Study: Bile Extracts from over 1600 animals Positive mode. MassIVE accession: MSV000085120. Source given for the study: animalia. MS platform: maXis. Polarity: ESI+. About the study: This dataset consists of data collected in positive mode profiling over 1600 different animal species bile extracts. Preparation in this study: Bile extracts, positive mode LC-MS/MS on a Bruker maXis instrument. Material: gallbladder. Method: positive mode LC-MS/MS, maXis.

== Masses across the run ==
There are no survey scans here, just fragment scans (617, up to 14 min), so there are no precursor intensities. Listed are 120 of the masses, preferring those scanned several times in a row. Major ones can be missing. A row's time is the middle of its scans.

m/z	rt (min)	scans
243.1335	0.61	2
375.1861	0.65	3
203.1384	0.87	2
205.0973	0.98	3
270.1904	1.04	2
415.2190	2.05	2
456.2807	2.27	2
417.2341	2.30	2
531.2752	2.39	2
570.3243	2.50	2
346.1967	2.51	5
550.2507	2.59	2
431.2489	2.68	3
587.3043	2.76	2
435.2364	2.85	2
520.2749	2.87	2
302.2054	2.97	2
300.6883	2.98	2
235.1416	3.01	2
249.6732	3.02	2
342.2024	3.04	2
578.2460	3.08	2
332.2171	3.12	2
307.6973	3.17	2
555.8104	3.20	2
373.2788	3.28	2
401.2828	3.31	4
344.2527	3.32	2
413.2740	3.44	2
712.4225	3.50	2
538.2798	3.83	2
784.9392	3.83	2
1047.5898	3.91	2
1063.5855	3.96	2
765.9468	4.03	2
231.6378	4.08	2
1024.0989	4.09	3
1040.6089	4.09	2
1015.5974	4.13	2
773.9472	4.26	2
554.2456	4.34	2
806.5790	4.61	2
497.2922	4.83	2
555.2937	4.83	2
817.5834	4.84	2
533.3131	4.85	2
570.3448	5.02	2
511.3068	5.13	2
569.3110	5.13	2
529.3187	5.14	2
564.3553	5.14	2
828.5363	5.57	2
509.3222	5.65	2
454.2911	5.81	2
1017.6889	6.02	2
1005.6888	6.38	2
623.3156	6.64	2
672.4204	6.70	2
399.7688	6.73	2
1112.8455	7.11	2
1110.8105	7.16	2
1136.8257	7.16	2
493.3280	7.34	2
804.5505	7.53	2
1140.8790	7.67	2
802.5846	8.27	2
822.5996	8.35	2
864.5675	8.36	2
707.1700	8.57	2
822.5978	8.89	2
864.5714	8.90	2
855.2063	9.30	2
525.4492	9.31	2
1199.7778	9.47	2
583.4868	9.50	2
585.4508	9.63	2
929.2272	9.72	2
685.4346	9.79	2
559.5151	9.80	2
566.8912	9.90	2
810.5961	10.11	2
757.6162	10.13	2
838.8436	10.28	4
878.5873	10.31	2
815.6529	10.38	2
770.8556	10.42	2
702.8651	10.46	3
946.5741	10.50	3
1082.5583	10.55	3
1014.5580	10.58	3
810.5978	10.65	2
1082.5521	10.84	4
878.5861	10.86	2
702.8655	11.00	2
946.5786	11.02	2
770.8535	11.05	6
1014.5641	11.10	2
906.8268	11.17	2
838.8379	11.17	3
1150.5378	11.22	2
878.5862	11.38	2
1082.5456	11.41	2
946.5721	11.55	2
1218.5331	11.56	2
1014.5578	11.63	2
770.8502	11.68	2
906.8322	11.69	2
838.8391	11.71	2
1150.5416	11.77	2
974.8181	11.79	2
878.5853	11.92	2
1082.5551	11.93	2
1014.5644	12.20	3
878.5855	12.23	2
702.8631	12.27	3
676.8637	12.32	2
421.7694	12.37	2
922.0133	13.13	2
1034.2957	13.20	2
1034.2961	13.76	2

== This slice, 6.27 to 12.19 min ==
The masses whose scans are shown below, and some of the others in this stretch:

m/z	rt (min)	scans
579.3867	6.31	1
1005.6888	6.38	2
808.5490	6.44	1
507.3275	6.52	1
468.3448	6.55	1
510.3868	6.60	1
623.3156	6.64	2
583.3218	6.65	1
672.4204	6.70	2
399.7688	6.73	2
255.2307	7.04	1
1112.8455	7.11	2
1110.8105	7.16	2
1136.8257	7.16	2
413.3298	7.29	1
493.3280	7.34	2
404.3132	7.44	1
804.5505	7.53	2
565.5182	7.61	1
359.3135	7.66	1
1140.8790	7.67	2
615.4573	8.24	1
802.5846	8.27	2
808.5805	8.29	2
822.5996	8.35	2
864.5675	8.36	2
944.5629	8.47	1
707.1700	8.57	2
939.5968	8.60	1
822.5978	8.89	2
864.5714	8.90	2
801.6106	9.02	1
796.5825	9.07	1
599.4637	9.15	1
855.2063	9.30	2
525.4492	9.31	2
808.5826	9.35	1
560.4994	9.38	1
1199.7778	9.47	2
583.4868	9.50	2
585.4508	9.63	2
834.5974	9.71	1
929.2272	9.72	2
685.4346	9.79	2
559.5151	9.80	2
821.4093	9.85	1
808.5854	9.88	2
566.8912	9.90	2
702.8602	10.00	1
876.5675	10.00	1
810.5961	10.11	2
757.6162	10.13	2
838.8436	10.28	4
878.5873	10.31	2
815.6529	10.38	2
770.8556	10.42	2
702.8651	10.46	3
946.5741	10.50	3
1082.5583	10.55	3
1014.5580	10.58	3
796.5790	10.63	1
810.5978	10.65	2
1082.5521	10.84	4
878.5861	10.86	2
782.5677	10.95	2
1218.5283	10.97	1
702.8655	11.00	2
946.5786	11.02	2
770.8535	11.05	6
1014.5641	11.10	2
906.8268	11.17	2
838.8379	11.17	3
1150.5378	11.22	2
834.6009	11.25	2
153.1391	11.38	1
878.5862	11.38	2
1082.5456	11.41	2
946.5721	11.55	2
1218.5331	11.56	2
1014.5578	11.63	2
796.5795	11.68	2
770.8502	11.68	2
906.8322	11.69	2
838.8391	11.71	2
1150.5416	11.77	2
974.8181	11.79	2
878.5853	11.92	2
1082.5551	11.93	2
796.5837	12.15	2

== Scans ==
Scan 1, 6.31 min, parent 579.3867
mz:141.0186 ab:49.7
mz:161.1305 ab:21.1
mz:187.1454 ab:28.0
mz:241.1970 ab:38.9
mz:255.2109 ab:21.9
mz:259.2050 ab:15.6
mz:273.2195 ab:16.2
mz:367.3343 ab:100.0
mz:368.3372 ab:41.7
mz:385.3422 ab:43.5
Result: The ion is C33H55O8+.

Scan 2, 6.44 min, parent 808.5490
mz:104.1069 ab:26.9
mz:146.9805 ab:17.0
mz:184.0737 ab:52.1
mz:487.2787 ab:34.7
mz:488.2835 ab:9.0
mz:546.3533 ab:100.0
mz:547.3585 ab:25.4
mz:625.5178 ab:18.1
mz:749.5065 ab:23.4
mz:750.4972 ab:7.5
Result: Best ion formula, uncertain: C45H79NO9P+. This scan alone may not settle the call.
Assigned peaks:
104.1069: C5H14NO+
146.9805: C3HNO6+•
184.0737: C5H15NO4P+
487.2787: C25H44O7P+
546.3533: C28H53NO7P+
749.5065: C43H74O8P+

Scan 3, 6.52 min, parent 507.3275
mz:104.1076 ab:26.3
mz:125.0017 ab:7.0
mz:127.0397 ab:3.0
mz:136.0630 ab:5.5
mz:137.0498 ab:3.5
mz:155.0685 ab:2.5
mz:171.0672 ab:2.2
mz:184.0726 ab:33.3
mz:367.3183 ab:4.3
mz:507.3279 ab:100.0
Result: Low-mass fragments fit 127.0397 C6H7O3+, 104.1076 C5H14NO+. No confident formula. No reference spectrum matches.

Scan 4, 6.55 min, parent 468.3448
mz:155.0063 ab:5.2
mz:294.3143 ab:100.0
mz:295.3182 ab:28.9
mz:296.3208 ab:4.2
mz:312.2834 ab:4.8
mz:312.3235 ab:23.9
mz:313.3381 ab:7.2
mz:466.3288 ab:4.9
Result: Tentatively the lipid LPE O-18:0 (C23H50NO6P, [M+H]+). This scan alone may not settle the call.
Assigned peaks:
294.3143: C20H40N+
312.3235: C20H42NO+

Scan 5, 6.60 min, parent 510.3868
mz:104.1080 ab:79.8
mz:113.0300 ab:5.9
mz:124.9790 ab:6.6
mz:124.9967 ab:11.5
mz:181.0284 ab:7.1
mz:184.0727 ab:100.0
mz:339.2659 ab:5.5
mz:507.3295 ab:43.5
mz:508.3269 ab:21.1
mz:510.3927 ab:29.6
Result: Tentatively the lipid LPC O-18:0 (C26H56NO6P, [M+H]+).
Assigned peaks:
104.1080: C5H14NO+
184.0727: C5H15NO4P+
339.2659: C17H40O4P+
510.3927: C26H57NO6P+ (precursor)

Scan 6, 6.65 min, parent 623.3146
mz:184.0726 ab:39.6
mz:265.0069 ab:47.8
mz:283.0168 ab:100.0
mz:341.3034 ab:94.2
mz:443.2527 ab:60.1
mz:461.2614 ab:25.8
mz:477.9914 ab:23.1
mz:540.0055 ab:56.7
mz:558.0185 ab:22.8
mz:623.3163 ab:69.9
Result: Neutral losses: C6H10O5 to 461.2614, C6H12O6 to 443.2527. Ranked ion formulas (unconfirmed): C27H53NaO12P+, score 0.22. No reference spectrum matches.

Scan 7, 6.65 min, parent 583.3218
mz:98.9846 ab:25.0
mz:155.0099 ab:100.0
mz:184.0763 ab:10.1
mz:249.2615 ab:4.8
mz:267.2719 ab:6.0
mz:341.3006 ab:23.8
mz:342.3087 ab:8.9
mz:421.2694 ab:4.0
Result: Probably LPI 18:0, C27H53O12P, as [M+H-H2O]+. This scan alone may not settle the call.
Assigned peaks:
98.9846: H4O4P+
155.0099: C3H8O5P+
421.2694: C21H42O6P+

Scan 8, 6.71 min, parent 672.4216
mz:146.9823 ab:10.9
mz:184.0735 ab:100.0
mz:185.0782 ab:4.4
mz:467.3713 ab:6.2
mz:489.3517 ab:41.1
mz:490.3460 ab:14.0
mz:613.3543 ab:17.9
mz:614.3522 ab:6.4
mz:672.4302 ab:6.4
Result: Best ion formula, uncertain: C33H64NNaO9P+.
Assigned peaks:
146.9823: C2H5NaO4P+

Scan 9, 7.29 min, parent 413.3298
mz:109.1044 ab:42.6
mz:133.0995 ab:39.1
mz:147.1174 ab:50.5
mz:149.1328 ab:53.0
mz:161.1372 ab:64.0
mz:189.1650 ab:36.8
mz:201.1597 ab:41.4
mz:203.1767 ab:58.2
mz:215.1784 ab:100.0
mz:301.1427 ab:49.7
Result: Low-mass fragments fit 149.1328 C11H17+, 147.1174 C11H15+. No confident formula. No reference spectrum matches.

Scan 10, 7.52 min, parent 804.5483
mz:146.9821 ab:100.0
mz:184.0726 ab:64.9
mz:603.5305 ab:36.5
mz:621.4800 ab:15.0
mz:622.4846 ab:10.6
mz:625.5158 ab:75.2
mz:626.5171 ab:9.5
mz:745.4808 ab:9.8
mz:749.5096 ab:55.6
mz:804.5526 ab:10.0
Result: Best ion formula, uncertain: C46H79NO8P+. This scan alone may not settle the call.
Assigned peaks:
184.0726: C5H15NO4P+
745.4808: C43H70O8P+
749.5096: C43H74O8P+
804.5526: C46H79NO8P+ (precursor)

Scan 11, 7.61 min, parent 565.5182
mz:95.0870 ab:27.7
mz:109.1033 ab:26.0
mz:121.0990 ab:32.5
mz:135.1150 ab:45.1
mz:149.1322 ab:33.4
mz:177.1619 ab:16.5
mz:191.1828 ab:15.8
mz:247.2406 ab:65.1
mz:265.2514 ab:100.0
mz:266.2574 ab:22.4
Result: The ion is C36H69O4+. This scan alone may not settle the call. Some main peaks are unassigned, so the spectrum may be mixed.

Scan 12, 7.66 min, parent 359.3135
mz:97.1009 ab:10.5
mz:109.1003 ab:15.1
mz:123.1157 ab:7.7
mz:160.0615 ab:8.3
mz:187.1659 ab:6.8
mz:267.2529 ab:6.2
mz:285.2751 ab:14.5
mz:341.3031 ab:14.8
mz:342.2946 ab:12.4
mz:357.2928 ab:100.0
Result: Best ion formula, uncertain: C21H43O4+. Some main peaks are unassigned, so the spectrum may be mixed.

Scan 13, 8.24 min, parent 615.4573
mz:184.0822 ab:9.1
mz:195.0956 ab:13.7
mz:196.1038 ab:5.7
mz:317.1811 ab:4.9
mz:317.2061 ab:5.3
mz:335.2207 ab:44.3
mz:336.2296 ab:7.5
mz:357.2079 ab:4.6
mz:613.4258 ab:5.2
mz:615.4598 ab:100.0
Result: Best ion formula, uncertain: C36H64NaO6+. This scan alone may not settle the call.
Assigned peaks:
317.2061: C18H30NaO3+
336.2296: C20H32O4+•
615.4598: C36H64NaO6+ (precursor)

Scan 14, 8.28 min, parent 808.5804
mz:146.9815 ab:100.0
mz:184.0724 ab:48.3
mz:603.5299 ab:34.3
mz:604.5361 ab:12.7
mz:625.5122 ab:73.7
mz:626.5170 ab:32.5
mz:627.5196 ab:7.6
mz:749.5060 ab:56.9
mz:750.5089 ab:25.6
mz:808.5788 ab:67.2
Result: The ion is C44H84NNaO8P+. Likely class: Glycerophospholipids.
Assigned peaks:
146.9815: C2H5NaO4P+
749.5060: C41H75NaO8P+

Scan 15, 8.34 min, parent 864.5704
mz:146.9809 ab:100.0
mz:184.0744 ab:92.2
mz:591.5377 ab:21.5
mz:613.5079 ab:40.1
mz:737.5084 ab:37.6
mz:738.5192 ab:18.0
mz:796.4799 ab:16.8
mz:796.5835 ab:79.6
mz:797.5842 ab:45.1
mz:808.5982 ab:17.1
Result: Tentatively the lipid PC 40:7;O2 (C48H82NO10P, [M+H]+).
Assigned peaks:
146.9809: C3HNO6+•
737.5084: C42H74O8P+

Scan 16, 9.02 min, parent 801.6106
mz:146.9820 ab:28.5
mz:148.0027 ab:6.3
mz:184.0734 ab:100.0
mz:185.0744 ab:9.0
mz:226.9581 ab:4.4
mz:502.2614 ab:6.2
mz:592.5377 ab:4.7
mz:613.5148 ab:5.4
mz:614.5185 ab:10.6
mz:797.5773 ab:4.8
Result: Best ion formula, uncertain: C44H86N2O8P+. Likely class: Glycerophospholipids.
Assigned peaks:
184.0734: C5H15NO4P+
592.5377: C34H75NO4P+

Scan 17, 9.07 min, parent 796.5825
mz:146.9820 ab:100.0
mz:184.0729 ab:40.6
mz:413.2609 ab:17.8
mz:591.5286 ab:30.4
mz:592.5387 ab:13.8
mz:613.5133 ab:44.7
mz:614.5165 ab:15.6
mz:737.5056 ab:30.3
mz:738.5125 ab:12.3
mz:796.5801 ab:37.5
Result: Best ion formula, uncertain: C45H83NO8P+. Likely class: Glycerophospholipids.
Assigned peaks:
184.0729: C5H15NO4P+
592.5387: C34H75NO4P+
737.5056: C42H74O8P+
796.5801: C45H83NO8P+ (precursor)

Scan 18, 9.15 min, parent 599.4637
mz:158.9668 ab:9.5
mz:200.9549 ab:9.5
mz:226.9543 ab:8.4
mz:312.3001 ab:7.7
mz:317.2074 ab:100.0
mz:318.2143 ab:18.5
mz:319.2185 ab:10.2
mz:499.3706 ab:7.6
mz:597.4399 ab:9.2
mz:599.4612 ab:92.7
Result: Best ion formula, uncertain: C36H64NaO5+.
Assigned peaks:
317.2074: C18H30NaO3+
599.4612: C36H64NaO5+ (precursor)

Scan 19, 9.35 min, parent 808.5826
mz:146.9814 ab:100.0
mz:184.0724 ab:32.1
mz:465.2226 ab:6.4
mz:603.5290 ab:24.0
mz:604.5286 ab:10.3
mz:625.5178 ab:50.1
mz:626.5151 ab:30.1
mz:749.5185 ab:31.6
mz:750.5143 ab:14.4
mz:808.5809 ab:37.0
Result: The ion is C44H84NNaO8P+. Likely class: Glycerophospholipids.
Assigned peaks:
146.9814: C2H5NaO4P+
750.5143: C41H76NaO8P+•

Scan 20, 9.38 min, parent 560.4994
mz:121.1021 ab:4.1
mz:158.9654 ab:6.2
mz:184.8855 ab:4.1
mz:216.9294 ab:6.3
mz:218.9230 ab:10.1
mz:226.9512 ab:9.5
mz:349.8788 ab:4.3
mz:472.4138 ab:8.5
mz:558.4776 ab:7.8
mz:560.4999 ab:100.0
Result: Reads as inorganic or metal-containing ion. This scan alone may not settle the call.

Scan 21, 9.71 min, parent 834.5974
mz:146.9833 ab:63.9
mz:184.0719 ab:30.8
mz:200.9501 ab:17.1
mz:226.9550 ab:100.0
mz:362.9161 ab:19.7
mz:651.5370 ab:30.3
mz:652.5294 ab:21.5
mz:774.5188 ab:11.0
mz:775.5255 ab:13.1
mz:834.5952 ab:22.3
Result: Best ion formula, uncertain: C48H85NO8P+. This scan alone may not settle the call.
Assigned peaks:
146.9833: C4H4O4P+
184.0719: C5H15NO4P+
774.5188: C45H75O8P+•
775.5255: C45H76O8P+
834.5952: C48H85NO8P+ (precursor)

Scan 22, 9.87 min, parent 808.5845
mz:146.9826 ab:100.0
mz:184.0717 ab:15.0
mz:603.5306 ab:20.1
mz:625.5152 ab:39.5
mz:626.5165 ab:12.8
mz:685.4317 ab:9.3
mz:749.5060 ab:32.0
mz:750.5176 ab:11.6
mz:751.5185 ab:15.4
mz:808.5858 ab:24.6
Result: The ion is C44H84NNaO8P+. Likely class: Glycerophospholipids.
Assigned peaks:
146.9826: C2H5NaO4P+
749.5060: C41H75NaO8P+
750.5176: C41H76NaO8P+•
751.5185: C41H77NaO8P+
808.5858: C44H84NNaO8P+ (precursor)

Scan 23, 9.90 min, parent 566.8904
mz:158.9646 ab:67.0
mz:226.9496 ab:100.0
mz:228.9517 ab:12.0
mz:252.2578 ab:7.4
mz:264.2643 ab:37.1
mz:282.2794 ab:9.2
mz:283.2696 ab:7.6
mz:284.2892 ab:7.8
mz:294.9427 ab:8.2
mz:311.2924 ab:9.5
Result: Reads as salt cluster ion. This scan alone may not settle the call.

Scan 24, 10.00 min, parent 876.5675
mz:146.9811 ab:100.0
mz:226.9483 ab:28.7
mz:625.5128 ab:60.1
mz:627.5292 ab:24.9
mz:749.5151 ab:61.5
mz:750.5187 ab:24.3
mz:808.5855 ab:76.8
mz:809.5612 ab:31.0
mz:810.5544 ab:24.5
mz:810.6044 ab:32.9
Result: Best ion formula, uncertain: C47H84NNaO10P+. This ion alone may not settle the call.
Assigned peaks:
146.9811: C2H5NaO4P+
809.5612: C44H83NaO9P+

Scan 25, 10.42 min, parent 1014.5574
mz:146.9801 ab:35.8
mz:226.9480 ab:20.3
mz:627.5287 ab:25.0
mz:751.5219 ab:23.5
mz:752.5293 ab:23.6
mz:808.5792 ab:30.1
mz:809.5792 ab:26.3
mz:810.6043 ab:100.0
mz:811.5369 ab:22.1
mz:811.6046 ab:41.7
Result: Best ion formula, uncertain: C53H84NNaO14P+. The selected precursor is its M+2 isotope peak.

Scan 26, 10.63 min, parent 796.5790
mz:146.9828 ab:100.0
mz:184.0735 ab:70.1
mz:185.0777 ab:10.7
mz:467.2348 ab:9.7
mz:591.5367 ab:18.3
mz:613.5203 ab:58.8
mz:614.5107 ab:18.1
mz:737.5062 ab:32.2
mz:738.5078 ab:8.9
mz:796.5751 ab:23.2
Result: Best ion formula, uncertain: C45H83NO8P+.
Assigned peaks:
146.9828: C4H4O4P+
184.0735: C5H15NO4P+
613.5203: C40H69O4+
737.5062: C42H74O8P+
796.5751: C45H83NO8P+ (precursor)

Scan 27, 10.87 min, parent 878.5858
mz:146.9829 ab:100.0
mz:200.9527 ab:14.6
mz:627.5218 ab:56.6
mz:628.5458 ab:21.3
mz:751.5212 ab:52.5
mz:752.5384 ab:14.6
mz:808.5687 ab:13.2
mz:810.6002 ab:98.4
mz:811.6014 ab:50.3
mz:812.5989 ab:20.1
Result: Best ion formula, uncertain: C47H86NNaO10P+. This ion alone may not settle the call.
Assigned peaks:
146.9829: C4H4O4P+

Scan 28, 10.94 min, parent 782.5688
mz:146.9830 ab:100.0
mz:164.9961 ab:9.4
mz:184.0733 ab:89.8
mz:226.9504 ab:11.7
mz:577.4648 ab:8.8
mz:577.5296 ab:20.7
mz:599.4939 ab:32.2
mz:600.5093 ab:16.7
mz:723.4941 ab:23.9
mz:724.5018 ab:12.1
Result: Ion C42H82NNaO8P+, likely [M+Na]+ of C42H82NO8P; structure open. Likely class: Glycerophospholipids.
Assigned peaks:
146.9830: C4H4O4P+
723.4941: C39H73NaO8P+

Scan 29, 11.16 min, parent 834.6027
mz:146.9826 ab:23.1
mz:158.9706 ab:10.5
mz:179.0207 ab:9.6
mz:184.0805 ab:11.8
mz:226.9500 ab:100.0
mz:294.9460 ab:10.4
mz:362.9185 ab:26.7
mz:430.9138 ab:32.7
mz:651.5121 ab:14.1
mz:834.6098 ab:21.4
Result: Best ion formula, uncertain: C48H85NO8P+. This scan alone may not settle the call. Some main peaks are unassigned, so the spectrum may be mixed.

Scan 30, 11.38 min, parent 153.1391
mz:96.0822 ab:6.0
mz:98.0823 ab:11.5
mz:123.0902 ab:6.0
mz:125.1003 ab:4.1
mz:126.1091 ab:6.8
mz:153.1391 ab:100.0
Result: Best ion formula, uncertain: C9H17N2+.

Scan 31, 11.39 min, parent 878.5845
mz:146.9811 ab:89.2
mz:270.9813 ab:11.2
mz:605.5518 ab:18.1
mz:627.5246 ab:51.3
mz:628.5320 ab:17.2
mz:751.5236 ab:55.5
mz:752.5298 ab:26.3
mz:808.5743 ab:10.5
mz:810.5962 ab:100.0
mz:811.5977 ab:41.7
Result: Best ion formula, uncertain: C47H86NNaO10P+. This ion alone may not settle the call.
Assigned peaks:
146.9811: C2H5NaO4P+
270.9813: C4H9NaO10P+
628.5320: C40H70NO4+

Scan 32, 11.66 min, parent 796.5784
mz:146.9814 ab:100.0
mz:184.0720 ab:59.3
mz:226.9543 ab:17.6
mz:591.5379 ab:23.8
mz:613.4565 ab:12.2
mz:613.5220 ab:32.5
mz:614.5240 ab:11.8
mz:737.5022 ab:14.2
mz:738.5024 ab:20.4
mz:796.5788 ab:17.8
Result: Best ion formula, uncertain: C45H83NO8P+. Likely class: Glycerophospholipids.
Assigned peaks:
184.0720: C5H15NO4P+
613.4565: C35H66O6P+
738.5024: C41H73NO8P+
796.5788: C45H83NO8P+ (precursor)

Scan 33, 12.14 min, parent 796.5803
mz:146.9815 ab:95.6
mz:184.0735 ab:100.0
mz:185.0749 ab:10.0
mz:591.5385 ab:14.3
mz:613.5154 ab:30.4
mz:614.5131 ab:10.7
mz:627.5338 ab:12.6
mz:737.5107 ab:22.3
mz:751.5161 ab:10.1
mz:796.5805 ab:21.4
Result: Ion C45H83NO8P+, likely [M+H]+ of C45H82NO8P; structure open. This scan alone may not settle the call.
Assigned peaks:
184.0735: C5H15NO4P+
613.5154: C40H69O4+
614.5131: C39H68NO4+
627.5338: C41H71O4+
737.5107: C42H74O8P+
796.5805: C45H83NO8P+ (precursor)

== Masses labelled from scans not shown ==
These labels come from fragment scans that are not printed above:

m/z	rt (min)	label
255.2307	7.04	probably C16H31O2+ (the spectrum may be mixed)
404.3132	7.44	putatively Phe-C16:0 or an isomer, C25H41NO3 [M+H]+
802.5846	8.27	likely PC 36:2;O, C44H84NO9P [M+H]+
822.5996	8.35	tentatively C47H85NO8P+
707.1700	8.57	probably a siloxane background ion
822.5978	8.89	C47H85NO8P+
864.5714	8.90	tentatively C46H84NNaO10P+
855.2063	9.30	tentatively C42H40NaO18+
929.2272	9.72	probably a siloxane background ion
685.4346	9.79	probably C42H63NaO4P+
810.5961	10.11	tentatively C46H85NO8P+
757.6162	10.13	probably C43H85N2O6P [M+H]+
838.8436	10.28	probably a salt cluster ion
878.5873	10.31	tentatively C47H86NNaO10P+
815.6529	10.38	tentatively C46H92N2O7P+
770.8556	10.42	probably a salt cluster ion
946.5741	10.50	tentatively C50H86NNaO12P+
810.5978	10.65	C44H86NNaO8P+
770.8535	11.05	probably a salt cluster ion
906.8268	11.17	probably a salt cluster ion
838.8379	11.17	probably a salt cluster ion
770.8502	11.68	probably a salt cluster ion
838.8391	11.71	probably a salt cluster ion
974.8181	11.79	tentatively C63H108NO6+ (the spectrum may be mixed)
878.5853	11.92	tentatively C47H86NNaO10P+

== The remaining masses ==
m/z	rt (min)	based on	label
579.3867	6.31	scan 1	probably C33H55O8+
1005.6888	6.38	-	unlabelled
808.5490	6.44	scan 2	tentatively C45H79NO9P+
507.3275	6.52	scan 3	unlabelled
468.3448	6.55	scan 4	tentatively LPE O-18:0, C23H50NO6P [M+H]+
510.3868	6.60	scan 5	tentatively LPC O-18:0, C26H56NO6P [M+H]+
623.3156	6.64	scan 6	unlabelled
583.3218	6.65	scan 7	likely LPI 18:0, C27H53O12P [M+H-H2O]+
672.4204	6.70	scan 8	tentatively C33H64NNaO9P+
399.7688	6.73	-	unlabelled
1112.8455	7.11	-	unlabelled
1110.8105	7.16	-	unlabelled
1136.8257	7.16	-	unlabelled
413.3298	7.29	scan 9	unlabelled
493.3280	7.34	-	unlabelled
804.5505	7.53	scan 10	tentatively C46H79NO8P+
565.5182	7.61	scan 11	probably C36H69O4+ (the spectrum may be mixed)
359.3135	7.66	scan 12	tentatively C21H43O4+ (the spectrum may be mixed)
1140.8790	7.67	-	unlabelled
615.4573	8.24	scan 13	tentatively C36H64NaO6+
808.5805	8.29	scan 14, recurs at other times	C44H84NNaO8P+ (perhaps background, or a peak's tail)
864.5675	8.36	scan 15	tentatively PC 40:7;O2, C48H82NO10P [M+H]+
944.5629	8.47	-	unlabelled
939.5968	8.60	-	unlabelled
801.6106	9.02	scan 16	tentatively C44H86N2O8P+
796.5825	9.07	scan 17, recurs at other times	tentatively C45H83NO8P+ (perhaps background, or a peak's tail)
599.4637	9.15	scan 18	tentatively C36H64NaO5+
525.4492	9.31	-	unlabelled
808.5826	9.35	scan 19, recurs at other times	C44H84NNaO8P+ (perhaps background, or a peak's tail)
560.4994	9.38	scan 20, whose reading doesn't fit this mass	unlabelled
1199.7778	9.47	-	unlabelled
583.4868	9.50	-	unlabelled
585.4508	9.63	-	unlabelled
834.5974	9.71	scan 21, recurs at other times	tentatively C48H85NO8P+ (perhaps background, or a peak's tail)
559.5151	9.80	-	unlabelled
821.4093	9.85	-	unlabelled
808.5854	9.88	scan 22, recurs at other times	C44H84NNaO8P+ (perhaps background, or a peak's tail)
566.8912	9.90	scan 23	probably a salt cluster ion
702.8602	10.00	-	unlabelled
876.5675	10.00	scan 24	tentatively C47H84NNaO10P+
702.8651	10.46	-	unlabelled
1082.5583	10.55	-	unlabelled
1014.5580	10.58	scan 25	perhaps an isotope peak of C53H84NNaO14P+
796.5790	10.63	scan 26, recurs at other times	tentatively C45H83NO8P+ (perhaps background, or a peak's tail)
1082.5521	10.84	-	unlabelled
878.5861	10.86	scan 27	tentatively C47H86NNaO10P+
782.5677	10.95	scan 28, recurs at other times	probably C42H82NO8P [M+Na]+ (perhaps background, or a peak's tail)
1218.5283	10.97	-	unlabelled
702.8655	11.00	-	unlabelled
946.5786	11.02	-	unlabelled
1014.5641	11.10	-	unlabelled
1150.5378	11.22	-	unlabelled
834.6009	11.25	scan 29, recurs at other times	tentatively C48H85NO8P+ (the spectrum may be mixed) (perhaps background, or a peak's tail)
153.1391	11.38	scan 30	tentatively C9H17N2+
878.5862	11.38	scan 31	tentatively C47H86NNaO10P+
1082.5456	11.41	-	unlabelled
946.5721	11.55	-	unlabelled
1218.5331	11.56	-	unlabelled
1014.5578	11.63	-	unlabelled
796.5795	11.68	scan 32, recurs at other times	tentatively C45H83NO8P+ (perhaps background, or a peak's tail)
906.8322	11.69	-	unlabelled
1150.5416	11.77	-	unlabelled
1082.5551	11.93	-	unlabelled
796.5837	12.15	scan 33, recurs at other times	probably C45H82NO8P [M+H]+ (perhaps background, or a peak's tail)